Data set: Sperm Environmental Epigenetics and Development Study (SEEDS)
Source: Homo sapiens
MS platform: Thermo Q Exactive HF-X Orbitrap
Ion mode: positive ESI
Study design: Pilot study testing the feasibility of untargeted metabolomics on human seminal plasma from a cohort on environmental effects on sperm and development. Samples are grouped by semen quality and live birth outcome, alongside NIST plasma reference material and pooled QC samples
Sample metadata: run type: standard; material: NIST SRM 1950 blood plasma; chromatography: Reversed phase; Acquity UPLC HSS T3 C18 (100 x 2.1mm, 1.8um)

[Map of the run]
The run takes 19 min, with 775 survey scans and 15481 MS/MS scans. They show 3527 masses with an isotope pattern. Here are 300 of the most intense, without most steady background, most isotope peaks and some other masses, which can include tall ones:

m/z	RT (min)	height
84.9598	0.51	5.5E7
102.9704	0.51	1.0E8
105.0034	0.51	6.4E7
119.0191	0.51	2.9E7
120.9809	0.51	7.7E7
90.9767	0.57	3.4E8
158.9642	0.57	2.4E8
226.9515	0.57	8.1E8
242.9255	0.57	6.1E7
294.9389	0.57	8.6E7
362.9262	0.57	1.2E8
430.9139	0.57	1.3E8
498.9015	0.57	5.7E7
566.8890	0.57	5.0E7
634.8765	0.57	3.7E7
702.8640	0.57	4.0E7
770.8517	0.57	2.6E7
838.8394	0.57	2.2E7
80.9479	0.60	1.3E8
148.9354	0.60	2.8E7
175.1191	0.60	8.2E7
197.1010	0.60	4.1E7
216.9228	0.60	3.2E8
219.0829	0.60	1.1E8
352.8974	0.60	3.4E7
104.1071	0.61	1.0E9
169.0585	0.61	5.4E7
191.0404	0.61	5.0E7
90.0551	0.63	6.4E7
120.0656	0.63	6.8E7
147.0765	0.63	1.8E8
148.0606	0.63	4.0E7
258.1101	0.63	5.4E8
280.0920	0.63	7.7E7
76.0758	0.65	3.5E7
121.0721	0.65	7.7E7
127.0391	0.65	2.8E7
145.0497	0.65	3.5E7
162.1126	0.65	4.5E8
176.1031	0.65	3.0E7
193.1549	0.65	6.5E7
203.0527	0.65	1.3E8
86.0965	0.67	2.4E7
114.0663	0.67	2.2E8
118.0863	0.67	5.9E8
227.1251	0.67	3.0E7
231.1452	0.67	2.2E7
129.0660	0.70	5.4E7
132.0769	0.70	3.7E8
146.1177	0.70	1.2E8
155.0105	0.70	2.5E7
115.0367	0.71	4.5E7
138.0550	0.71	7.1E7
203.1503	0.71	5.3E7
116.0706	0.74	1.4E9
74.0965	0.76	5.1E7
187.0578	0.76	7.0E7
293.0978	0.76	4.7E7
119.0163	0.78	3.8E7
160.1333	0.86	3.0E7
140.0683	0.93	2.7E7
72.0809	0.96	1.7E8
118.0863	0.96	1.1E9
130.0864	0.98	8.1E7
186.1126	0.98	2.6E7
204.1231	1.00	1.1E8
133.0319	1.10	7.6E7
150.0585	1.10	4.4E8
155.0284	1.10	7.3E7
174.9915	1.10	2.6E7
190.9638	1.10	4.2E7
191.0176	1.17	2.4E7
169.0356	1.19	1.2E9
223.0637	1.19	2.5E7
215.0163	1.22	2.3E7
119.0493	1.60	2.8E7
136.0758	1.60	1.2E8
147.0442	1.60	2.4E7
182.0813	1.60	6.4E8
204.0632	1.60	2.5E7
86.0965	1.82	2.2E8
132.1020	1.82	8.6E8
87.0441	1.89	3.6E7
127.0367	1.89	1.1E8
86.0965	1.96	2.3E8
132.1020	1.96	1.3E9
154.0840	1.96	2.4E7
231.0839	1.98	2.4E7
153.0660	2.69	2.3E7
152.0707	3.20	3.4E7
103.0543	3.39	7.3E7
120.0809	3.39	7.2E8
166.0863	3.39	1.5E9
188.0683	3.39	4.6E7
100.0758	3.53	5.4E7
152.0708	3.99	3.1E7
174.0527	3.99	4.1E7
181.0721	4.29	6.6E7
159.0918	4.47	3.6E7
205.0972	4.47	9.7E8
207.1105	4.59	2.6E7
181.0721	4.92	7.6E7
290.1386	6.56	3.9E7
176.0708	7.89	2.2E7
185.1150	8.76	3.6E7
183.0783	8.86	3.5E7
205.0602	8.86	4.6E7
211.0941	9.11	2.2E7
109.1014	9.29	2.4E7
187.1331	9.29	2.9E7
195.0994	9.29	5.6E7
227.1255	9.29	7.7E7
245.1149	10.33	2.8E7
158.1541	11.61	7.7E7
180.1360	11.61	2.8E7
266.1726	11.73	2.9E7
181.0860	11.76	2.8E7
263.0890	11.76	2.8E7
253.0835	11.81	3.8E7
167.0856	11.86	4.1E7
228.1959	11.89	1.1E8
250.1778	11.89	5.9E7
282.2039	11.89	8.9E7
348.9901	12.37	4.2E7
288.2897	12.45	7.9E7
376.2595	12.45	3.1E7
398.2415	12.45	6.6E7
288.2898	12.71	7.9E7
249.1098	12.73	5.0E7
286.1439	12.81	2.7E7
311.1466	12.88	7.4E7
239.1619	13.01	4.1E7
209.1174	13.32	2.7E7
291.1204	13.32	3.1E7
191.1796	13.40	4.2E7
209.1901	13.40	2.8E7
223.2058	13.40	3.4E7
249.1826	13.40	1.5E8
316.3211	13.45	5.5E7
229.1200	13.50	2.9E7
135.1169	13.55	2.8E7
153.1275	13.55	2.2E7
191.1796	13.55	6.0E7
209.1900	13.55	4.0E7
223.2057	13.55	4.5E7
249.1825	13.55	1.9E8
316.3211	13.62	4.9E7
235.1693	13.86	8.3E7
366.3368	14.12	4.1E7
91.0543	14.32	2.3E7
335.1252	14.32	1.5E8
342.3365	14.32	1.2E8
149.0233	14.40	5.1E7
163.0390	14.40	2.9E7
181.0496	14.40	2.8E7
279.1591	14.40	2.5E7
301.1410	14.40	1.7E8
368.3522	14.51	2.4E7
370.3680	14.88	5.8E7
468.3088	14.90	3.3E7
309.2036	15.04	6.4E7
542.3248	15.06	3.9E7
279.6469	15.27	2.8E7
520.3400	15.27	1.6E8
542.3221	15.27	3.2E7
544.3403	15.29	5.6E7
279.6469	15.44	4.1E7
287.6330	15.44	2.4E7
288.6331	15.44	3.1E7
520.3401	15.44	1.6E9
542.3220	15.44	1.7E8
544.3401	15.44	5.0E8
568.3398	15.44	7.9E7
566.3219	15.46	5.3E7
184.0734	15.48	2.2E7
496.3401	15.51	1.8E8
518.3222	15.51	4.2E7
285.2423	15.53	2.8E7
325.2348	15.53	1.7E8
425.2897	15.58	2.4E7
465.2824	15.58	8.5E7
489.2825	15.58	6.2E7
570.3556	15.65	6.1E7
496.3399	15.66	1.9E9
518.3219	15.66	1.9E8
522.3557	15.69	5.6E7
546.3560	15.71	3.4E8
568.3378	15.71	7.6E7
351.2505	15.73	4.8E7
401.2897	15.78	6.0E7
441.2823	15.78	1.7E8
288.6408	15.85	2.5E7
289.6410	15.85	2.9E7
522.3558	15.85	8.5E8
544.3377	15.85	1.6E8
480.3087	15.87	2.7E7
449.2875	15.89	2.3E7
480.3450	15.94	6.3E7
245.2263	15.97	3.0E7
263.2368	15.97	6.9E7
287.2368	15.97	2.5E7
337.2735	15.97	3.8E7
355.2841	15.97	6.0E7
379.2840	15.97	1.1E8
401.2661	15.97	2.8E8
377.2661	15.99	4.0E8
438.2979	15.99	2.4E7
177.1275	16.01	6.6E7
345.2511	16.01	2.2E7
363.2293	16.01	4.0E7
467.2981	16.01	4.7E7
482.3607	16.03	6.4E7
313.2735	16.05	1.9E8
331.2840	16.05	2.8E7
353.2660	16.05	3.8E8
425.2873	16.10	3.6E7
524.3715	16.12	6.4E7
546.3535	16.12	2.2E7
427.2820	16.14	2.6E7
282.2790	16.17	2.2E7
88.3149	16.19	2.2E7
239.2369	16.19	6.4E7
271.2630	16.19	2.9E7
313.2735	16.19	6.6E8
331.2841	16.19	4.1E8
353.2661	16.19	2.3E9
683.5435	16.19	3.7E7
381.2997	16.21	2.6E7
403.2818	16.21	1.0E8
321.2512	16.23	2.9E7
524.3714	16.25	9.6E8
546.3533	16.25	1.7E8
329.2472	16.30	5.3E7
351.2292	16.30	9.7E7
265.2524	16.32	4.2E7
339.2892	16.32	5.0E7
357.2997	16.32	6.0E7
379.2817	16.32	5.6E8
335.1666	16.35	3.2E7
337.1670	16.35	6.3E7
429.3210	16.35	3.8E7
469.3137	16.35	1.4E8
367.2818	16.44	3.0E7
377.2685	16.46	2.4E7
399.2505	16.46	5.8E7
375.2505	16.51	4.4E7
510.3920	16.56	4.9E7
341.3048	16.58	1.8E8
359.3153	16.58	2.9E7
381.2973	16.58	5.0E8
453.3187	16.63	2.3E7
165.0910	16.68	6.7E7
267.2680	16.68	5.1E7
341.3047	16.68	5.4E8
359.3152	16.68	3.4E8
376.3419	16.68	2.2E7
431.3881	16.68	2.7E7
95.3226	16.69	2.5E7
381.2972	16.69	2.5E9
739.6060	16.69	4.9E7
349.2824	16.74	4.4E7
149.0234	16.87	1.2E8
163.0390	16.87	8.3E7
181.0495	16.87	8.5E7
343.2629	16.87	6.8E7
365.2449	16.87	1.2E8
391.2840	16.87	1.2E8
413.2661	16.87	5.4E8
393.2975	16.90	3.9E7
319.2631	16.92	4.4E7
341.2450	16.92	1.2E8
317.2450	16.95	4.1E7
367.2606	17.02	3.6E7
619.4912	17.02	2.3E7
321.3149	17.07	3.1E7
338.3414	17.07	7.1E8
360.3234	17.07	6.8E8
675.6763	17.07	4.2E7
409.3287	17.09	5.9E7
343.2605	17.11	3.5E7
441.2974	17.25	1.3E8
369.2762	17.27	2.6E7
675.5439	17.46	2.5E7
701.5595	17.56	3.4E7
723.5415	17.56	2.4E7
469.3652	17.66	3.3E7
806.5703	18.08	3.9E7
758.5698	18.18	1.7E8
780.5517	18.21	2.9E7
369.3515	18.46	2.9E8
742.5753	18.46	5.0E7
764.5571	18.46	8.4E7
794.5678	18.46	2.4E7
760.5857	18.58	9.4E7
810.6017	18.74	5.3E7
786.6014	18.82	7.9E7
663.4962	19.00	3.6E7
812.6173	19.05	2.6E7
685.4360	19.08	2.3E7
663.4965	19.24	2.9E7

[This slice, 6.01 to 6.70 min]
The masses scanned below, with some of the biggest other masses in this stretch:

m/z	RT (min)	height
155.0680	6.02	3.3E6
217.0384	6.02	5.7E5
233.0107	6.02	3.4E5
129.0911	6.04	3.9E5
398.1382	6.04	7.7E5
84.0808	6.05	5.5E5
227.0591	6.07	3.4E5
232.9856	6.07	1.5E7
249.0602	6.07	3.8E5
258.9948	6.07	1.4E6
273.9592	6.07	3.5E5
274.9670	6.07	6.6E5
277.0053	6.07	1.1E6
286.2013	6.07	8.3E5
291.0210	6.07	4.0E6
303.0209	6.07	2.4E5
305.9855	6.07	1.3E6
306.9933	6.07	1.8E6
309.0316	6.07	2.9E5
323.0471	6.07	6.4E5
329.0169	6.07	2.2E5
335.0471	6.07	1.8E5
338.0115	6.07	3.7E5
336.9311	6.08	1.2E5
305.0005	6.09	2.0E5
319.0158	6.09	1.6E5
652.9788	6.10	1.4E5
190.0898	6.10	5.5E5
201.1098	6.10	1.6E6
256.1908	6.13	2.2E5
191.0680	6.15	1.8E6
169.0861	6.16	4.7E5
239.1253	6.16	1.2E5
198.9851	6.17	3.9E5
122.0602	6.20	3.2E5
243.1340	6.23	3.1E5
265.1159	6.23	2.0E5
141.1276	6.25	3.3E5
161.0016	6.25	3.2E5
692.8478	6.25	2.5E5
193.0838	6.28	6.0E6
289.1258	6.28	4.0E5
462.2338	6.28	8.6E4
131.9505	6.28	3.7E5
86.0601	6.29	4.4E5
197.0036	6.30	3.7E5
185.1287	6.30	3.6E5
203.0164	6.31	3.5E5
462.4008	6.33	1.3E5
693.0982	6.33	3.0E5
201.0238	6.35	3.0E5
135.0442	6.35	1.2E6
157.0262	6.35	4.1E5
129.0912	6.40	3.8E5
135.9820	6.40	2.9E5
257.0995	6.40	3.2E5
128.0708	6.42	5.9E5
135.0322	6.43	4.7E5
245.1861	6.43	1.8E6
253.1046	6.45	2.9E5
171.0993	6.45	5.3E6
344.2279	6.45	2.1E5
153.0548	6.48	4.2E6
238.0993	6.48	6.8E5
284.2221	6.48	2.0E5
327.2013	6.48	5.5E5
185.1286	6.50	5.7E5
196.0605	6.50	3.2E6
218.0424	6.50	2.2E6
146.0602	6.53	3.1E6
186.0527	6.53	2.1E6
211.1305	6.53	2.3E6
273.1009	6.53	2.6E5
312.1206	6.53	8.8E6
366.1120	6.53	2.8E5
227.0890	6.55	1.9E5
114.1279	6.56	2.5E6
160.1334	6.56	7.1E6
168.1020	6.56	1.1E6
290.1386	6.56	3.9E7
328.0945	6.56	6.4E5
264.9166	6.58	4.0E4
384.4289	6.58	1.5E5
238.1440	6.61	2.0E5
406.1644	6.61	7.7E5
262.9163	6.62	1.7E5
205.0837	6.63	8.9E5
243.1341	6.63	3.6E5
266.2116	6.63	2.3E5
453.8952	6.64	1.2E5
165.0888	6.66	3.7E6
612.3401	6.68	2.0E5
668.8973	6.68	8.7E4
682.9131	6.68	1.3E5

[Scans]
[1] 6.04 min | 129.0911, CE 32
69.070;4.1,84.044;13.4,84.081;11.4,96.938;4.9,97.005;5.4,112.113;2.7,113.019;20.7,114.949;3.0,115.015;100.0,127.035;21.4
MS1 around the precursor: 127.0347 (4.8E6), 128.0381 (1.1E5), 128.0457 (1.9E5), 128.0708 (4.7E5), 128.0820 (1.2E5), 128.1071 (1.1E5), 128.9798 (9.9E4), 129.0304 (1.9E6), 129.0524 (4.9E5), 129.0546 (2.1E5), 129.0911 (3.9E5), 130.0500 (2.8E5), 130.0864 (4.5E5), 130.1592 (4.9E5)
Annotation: Fragments with one fitting formula: 84.081 C5H10N+, 84.044 C4H6NO+. The spectrum may be mixed.

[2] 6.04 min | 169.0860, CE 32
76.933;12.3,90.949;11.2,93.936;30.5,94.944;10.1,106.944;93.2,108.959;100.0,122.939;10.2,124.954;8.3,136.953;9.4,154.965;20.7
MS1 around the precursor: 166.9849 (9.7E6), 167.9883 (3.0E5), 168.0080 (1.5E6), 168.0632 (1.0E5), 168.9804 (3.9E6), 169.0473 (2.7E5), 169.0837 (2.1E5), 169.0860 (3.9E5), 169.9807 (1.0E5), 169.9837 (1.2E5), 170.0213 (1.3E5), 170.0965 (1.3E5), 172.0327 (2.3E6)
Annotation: Best ion formula, uncertain: C9H13O3+. A better scan would help confirm this. Some main peaks are unassigned, so the spectrum may be mixed. The spectrum may be mixed.

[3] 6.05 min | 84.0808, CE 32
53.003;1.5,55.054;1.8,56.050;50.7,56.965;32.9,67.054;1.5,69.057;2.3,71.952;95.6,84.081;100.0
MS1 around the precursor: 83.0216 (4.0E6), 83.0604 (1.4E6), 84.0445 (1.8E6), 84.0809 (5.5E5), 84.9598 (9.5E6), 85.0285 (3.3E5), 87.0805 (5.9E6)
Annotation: The ion is C5H10N+. The spectrum may be mixed.

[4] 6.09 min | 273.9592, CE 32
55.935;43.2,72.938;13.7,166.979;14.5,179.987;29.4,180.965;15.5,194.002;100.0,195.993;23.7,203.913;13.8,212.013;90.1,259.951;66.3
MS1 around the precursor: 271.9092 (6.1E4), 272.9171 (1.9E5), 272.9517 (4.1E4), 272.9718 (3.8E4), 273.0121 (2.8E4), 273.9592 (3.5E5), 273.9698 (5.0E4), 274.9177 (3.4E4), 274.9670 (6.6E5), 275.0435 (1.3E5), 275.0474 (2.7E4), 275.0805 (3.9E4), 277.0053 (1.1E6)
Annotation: Neutral losses: SO3 to 194.002.

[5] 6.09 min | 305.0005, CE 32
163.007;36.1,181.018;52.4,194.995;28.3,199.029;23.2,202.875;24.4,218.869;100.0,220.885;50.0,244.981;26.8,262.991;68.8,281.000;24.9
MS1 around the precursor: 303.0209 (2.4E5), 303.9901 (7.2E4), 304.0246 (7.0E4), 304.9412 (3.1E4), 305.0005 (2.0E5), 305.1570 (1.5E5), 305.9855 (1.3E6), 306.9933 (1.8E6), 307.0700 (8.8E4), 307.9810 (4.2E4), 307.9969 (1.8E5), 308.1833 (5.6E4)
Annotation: Neutral losses: C2H2O to 262.991, C2H4O2 to 244.981.

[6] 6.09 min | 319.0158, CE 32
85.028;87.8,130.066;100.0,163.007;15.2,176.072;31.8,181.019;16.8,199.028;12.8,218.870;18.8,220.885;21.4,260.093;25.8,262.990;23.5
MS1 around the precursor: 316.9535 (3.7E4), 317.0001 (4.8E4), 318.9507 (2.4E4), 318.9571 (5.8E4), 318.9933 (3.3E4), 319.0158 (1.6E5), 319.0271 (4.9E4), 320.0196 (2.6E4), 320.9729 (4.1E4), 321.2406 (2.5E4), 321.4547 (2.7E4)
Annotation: Fragments with one fitting formula: 85.028 C4H5O2+. The spectrum may be mixed.

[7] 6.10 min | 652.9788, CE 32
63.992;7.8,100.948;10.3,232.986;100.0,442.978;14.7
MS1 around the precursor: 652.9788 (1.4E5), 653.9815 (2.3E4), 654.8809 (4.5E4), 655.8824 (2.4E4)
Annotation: Reads as inorganic or metal-containing ion.

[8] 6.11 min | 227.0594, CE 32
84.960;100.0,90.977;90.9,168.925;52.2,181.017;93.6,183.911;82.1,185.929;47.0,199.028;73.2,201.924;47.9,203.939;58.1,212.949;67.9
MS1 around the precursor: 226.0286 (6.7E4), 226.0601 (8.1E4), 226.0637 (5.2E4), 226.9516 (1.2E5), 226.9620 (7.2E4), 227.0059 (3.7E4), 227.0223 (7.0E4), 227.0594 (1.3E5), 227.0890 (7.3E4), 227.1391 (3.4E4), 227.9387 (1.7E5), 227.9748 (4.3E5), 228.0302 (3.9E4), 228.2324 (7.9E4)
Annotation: Neutral losses: C2H4 to 199.028, C2H6O to 181.017. The spectrum may be mixed.

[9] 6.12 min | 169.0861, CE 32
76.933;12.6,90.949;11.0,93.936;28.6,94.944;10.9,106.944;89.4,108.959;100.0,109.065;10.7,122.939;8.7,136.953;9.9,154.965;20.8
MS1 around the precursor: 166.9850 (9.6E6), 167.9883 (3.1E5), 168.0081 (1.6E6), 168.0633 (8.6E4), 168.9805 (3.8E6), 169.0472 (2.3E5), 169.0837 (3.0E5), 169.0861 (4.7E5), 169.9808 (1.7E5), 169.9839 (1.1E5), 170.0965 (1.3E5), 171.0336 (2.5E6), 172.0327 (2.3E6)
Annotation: Best ion formula, uncertain: C9H13O3+. A better scan would help confirm this. Some main peaks are unassigned, so the spectrum may be mixed. The spectrum may be mixed.

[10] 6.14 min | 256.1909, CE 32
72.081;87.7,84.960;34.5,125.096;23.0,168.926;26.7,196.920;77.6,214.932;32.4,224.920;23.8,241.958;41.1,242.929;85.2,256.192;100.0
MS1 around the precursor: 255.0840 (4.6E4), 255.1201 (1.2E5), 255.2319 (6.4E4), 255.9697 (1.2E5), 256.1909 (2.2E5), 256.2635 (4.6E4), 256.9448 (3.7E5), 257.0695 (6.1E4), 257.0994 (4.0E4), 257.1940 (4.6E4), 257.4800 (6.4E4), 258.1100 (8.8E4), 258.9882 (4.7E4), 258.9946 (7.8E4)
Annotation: Fragments with one fitting formula: 125.096 C8H13O+, 72.081 C4H10N+.

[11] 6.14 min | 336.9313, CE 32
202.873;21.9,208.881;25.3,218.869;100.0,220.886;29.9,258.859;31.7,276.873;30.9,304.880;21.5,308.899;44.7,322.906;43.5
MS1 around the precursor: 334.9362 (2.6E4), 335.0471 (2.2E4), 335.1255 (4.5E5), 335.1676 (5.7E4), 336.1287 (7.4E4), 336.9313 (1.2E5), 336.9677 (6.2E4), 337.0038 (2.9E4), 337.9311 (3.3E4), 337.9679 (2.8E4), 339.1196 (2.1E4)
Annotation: Reads as inorganic or metal-containing ion.

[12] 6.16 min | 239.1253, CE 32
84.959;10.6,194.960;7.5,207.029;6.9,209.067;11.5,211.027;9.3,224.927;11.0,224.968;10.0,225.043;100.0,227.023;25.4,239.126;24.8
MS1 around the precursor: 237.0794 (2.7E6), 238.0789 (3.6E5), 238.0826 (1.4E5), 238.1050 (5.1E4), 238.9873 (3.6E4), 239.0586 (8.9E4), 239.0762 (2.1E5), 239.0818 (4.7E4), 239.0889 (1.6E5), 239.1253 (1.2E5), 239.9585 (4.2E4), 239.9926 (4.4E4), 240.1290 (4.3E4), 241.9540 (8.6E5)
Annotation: Reads as siloxane background ion. The spectrum may be mixed.

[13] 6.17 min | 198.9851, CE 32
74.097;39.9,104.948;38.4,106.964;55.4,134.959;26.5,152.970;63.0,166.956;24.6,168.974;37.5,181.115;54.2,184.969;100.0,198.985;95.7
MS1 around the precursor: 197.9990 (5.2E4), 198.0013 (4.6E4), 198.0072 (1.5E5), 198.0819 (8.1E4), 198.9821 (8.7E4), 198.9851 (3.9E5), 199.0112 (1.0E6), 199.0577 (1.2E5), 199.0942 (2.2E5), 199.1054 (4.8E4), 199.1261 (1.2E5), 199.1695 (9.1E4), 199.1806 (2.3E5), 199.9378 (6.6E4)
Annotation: Reads as inorganic or metal-containing ion. The spectrum may be mixed.

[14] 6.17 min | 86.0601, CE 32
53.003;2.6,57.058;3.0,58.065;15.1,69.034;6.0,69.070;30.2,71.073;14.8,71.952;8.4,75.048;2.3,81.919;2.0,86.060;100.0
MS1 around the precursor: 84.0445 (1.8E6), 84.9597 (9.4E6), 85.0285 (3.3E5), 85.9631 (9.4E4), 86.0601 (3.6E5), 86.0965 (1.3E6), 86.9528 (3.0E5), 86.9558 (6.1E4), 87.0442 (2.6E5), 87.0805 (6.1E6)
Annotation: Ion C4H8NO+, likely [M+H]+ of C4H7NO; structure open. The spectrum may be mixed.

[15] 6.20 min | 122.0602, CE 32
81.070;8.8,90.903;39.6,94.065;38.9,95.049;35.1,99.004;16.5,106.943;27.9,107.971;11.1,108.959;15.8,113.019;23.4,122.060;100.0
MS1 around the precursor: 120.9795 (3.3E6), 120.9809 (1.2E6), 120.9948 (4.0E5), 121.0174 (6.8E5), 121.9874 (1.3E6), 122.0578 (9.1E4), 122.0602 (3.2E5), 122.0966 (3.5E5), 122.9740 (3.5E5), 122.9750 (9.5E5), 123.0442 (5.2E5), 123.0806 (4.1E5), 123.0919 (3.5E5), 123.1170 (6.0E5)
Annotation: Ion C7H8NO+, likely [M+H]+ of C7H7NO; structure open. The spectrum may be mixed.

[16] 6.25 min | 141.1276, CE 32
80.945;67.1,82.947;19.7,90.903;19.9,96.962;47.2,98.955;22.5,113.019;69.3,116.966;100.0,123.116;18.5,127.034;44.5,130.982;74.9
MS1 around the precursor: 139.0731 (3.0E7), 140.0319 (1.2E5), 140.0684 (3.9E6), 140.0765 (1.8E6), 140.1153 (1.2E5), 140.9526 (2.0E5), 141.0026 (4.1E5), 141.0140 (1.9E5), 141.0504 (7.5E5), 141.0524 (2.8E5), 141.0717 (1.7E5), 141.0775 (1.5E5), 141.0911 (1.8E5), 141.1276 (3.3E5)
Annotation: Best ion formula, uncertain: C9H17O+. Some main peaks are unassigned, so the spectrum may be mixed. The spectrum may be mixed.

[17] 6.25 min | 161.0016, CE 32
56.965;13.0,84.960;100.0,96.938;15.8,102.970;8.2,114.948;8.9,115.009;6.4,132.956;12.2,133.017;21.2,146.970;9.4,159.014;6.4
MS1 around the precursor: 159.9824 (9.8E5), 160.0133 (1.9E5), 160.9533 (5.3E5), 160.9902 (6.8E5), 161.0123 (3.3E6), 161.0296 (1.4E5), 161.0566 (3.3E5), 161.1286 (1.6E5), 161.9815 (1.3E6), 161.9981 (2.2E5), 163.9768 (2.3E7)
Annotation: Reads as inorganic or metal-containing ion. The spectrum may be mixed.

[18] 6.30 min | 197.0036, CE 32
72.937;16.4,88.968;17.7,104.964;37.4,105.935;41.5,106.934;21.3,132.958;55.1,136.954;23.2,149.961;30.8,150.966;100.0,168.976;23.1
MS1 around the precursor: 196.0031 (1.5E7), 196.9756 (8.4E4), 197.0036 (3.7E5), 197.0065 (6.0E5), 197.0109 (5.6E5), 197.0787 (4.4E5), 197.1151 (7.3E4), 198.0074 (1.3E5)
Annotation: Reads as inorganic or metal-containing ion. The spectrum may be mixed.

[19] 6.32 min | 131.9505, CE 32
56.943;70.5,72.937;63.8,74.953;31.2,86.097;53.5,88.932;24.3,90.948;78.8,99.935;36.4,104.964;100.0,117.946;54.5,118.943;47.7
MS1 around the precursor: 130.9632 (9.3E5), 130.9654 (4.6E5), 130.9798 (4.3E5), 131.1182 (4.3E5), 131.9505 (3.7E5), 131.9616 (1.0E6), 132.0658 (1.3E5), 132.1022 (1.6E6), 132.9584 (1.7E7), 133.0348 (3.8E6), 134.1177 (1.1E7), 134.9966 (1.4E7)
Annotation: Reads as inorganic or metal-containing ion. The spectrum may be mixed.

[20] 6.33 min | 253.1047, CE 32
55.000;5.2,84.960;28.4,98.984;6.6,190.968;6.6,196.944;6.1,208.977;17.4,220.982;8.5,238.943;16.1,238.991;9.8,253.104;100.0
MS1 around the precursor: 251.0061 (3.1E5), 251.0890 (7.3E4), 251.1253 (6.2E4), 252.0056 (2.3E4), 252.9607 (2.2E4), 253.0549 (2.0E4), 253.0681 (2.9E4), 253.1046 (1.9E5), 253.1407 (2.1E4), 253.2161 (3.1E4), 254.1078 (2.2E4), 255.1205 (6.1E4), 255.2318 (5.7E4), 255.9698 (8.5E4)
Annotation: Reads as inorganic or metal-containing ion.

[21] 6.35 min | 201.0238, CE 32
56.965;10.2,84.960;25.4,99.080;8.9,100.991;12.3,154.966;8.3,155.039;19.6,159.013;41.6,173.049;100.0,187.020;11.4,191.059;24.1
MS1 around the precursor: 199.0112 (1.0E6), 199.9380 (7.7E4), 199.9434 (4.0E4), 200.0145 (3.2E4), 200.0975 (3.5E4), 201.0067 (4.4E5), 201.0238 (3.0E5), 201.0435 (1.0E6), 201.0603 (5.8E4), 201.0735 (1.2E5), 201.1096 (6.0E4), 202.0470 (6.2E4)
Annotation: Neutral losses: C2H2O to 159.013. The spectrum may be mixed.

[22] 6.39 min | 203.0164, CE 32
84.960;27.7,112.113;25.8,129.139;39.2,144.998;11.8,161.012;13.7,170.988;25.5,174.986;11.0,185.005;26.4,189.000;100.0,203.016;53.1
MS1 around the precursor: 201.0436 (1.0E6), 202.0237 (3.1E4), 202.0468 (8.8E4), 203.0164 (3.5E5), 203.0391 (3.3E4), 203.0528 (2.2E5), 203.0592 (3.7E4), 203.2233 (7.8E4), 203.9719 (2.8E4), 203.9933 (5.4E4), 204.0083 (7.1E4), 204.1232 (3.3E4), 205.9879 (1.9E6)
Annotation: Best ion formula, uncertain: C5H8NaO7+. This spectrum alone may not be enough to confirm it. The spectrum may be mixed.

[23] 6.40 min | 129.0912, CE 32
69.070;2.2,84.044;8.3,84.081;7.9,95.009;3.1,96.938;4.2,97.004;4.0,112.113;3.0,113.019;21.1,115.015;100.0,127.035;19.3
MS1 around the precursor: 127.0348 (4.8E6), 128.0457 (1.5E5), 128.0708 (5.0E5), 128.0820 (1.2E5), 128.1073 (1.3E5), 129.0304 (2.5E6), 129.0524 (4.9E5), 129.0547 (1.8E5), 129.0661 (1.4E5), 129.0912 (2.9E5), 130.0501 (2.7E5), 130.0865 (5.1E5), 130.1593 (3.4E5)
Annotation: Best ion formula, uncertain: C7H13O2+. Some main peaks are unassigned, so the spectrum may be mixed. The spectrum may be mixed.

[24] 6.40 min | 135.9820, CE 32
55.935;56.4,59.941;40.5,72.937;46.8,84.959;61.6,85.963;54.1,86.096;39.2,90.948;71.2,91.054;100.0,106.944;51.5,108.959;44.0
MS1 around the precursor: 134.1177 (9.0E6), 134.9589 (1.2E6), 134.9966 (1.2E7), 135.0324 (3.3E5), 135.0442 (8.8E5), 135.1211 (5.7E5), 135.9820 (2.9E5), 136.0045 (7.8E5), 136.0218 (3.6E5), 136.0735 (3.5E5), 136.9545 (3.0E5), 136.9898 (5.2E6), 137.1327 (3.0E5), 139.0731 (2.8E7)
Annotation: Reads as inorganic or metal-containing ion. The spectrum may be mixed.

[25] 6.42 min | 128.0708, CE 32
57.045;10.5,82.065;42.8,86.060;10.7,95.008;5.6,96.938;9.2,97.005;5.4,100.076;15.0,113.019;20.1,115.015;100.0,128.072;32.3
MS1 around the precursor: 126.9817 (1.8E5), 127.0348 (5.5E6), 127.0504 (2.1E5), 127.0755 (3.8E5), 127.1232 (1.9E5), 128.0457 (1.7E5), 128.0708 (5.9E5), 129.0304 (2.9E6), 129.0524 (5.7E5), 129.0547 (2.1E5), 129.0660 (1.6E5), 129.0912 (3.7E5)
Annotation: The ion is C6H10NO2+. A better scan would help confirm this. The spectrum may be mixed.

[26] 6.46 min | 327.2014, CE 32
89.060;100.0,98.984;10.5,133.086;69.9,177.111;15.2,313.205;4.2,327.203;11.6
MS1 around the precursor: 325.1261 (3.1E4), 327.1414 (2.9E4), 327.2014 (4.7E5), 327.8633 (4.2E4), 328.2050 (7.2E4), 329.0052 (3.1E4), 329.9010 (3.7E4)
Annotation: [M+H]+ of C14H30O8: heptaethylene glycol, OCCOCCOCCOCCOCCOCCOCCO.
Annotated peaks: 327.203 precursor | 133.086 C6H13O3+ from *CCOCCOCCO | 89.060 C4H9O2+ from *CCOCCO
Possible structures for C14H30O8 [M+H]+ (probability): 97% heptaethylene glycol, OCCOCCOCCOCCOCCOCCOCCO | 3% something else

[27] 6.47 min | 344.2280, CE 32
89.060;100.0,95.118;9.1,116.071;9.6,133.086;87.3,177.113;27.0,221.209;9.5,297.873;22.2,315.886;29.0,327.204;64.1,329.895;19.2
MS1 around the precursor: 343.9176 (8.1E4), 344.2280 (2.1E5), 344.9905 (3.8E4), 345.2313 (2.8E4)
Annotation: Appears at about the same time as scan 26, and together they fit one molecule, C14H30O8, as [M+H]+ there and [M+NH4]+ here. Tentatively heptaethylene glycol, OCCOCCOCCOCCOCCOCCOCCO (C14H30O8, [M+NH4]+). Another ion of the same compound would help confirm this.
Annotated peaks: 133.086 C6H13O3+ | 89.060 C4H9O2+

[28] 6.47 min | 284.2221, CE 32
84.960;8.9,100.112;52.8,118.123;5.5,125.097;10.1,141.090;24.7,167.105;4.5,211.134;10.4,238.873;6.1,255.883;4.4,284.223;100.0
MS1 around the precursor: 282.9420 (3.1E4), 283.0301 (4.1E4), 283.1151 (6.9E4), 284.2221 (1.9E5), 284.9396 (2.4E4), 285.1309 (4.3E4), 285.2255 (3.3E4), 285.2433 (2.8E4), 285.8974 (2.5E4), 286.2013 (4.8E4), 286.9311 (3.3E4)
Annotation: Best ion formula, uncertain: C16H30NO3+. Another ion of the same compound would help confirm this.
Annotated peaks: 284.223 precursor | 211.134 C12H19O3+ (C4H11N lost) | 125.097 C8H13O+ (C8H17NO2 lost) | 118.123 C6H16NO+ (C10H14O2 lost) | 100.112 C6H14N+ (C10H16O3 lost)

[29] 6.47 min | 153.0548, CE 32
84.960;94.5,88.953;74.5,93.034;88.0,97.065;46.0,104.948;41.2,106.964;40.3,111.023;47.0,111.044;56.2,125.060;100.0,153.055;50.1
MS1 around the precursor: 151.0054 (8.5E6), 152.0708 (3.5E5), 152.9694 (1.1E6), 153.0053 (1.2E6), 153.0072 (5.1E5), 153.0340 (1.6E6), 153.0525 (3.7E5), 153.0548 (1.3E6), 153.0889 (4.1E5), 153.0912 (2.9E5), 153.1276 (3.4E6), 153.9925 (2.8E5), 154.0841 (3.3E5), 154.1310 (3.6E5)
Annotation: The ion is C8H9O3+. Some main peaks are unassigned, so the spectrum may be mixed. The spectrum may be mixed.

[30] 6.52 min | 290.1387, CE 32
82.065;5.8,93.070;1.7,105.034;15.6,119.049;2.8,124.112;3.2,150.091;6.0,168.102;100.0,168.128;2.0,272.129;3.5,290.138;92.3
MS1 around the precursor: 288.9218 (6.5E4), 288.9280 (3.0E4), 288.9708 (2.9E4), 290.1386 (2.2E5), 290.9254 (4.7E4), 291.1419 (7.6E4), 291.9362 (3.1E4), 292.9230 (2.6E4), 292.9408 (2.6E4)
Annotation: C16H19NO4, seen as [M+H]+. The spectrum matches Benzoylecgonine, C1CC2CC(OC(=O)c3ccccc3)C(C(=O)O)C1N2C (MSI level 2). Compound class: Benzenoids > Benzene and substituted derivatives.
Annotated peaks: 290.138 precursor | 272.129 C16H18NO3+ (H2O lost) | 168.102 C9H14NO2+ from *C1CC2CCC(C1C(=O)O)N2C | 150.091 C9H12NO+ (C7H8O3 lost) | 124.112 C8H14N+ (C8H6O4 lost) | 119.049 C8H7O+ (C8H13NO3 lost) | 105.034 C7H5O+ benzoyl | 93.070 C7H9+ (C9H11NO4 lost) | 82.065 C5H8N+

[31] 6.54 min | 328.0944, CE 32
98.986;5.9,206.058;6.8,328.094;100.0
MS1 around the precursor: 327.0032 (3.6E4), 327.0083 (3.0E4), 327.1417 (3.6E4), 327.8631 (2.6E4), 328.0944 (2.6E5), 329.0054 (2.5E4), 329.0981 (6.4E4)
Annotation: Elutes with scan 30, and together they fit one molecule, C16H19NO4, as [M+H]+ there and [M+K]+ here. Likely Benzoylecgonine, CN1C2CCC1C(C(=O)O)C(OC(=O)c1ccccc1)C2 (C16H19NO4, [M+K]+). Class: Benzene and substituted derivatives. Another ion of the same compound would help confirm this.
Annotated peaks: 328.094 precursor | 206.058 C9H13KNO2+ (C7H6O2 lost)

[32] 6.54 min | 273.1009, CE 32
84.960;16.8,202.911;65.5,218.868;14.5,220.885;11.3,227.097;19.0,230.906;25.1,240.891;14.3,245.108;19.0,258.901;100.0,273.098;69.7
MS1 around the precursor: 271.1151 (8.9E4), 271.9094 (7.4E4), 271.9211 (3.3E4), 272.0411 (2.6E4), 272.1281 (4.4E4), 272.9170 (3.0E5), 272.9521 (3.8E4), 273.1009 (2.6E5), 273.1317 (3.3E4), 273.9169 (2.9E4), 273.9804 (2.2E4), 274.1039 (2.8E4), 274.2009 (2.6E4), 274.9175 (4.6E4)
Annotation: No confident match or formula. The spectrum may be mixed.

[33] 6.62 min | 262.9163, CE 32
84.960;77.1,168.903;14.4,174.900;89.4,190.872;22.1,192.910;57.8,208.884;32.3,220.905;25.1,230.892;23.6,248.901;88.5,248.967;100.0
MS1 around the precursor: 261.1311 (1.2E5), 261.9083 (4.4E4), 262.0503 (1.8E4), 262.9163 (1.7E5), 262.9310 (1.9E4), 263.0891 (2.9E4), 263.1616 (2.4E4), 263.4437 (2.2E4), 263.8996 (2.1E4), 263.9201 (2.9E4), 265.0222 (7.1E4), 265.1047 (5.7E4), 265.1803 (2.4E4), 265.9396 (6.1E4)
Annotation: Reads as inorganic or metal-containing ion.

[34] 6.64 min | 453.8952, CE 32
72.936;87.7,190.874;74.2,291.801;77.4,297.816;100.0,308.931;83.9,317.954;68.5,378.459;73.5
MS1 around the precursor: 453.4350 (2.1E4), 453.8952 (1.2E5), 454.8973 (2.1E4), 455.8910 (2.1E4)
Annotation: Reads as inorganic or metal-containing ion.

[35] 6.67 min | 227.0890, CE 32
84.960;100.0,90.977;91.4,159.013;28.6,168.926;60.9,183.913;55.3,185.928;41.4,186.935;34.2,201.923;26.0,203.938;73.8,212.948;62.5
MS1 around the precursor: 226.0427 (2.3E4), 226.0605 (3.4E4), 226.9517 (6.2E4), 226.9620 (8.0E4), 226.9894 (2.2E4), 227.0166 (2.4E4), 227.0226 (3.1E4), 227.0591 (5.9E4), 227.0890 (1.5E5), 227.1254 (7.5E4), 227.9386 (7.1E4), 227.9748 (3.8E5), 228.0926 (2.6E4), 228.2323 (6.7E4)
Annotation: Reads as inorganic or metal-containing ion. The spectrum may be mixed.

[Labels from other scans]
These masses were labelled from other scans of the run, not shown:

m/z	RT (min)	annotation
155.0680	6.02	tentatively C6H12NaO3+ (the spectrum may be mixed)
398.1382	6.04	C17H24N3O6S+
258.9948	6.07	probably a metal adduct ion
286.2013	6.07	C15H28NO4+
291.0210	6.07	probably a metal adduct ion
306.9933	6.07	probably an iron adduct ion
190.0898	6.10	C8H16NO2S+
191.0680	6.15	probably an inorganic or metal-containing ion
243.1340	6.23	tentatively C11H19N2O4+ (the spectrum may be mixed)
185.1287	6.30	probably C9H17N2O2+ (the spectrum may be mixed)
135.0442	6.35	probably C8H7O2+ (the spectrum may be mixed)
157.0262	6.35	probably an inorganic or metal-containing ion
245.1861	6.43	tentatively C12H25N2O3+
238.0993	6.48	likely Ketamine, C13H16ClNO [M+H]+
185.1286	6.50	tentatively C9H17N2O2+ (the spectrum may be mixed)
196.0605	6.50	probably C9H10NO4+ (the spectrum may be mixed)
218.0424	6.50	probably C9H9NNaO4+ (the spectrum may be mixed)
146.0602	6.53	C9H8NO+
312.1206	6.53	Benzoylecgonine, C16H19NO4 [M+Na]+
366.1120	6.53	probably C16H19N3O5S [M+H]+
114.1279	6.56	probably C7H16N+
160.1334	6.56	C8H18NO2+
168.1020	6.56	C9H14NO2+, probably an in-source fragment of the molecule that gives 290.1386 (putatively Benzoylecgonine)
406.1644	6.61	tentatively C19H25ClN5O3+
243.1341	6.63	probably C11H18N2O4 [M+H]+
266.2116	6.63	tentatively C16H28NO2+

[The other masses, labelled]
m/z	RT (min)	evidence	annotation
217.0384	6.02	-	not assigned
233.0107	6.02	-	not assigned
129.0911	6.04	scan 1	not assigned
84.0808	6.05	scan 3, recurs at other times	probably C5H10N+ (the spectrum may be mixed) (perhaps background, or a peak's tail)
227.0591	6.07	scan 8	not assigned
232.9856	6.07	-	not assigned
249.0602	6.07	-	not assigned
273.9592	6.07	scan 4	not assigned
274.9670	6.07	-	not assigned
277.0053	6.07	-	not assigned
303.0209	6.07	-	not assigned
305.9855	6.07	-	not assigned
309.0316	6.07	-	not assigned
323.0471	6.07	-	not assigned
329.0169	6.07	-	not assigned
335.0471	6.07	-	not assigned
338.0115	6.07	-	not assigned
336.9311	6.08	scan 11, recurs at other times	probably an inorganic or metal-containing ion (perhaps background, or a peak's tail)
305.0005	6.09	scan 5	not assigned
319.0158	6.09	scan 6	not assigned
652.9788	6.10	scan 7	probably an inorganic or metal-containing ion
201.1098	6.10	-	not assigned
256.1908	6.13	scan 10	not assigned
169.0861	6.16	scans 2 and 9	tentatively C9H13O3+ (the spectrum may be mixed)
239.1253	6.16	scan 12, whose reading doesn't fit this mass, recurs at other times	not assigned (perhaps background, or a peak's tail)
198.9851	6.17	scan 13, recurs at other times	probably an inorganic or metal-containing ion (perhaps background, or a peak's tail)
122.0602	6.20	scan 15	probably C7H7NO [M+H]+ (the spectrum may be mixed)
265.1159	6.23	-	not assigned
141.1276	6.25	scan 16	tentatively C9H17O+ (the spectrum may be mixed)
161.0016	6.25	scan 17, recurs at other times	probably an inorganic or metal-containing ion (perhaps background, or a peak's tail)
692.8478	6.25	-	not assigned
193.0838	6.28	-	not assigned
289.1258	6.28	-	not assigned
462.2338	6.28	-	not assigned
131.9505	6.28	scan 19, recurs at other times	probably an inorganic or metal-containing ion (perhaps background, or a peak's tail)
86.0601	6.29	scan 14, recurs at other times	probably C4H7NO [M+H]+ (the spectrum may be mixed) (perhaps background, or a peak's tail)
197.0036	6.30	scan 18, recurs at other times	probably an inorganic or metal-containing ion (perhaps background, or a peak's tail)
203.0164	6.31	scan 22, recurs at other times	tentatively C5H8NaO7+ (the spectrum may be mixed) (perhaps background, or a peak's tail)
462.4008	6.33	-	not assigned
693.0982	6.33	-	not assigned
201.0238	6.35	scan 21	not assigned
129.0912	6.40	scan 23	tentatively C7H13O2+ (the spectrum may be mixed)
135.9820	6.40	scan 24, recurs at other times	probably an inorganic or metal-containing ion (perhaps background, or a peak's tail)
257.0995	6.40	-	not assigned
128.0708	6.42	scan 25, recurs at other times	probably C6H10NO2+ (the spectrum may be mixed) (perhaps background, or a peak's tail)
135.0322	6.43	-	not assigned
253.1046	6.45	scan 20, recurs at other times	probably an inorganic or metal-containing ion (perhaps background, or a peak's tail)
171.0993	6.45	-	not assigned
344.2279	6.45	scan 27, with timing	probably [M+NH4]+ of the molecule that gives 327.2013 (heptaethylene glycol), usually a lab contaminant
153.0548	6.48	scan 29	probably C8H9O3+ (the spectrum may be mixed)
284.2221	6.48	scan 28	tentatively C16H30NO3+
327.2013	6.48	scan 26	heptaethylene glycol, C14H30O8 [M+H]+, usually a lab contaminant
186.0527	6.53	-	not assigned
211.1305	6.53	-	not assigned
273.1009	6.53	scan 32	not assigned
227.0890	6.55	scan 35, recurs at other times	probably an inorganic or metal-containing ion (perhaps background, or a peak's tail)
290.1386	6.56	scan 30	putatively Benzoylecgonine, C16H19NO4 [M+H]+
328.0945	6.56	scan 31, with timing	probably [M+K]+ of the molecule that gives 290.1386 (putatively Benzoylecgonine)
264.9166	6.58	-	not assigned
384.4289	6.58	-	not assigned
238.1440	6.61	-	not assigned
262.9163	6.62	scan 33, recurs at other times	probably an inorganic or metal-containing ion (perhaps background, or a peak's tail)
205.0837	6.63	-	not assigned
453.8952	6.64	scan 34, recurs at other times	probably an inorganic or metal-containing ion (perhaps background, or a peak's tail)
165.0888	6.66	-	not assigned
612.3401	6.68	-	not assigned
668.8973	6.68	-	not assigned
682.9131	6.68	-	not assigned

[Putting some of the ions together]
- At 6.48 min, 2 masses probably come from one molecule, heptaethylene glycol (C14H30O8), usually a lab contaminant: 327.2013 [M+H]+ and 344.2279 [M+NH4]+.
- At 6.56 min, 3 masses probably come from one molecule, putatively Benzoylecgonine (C16H19NO4): 290.1386 [M+H]+, 328.0945 [M+K]+ and 168.1020 fragment.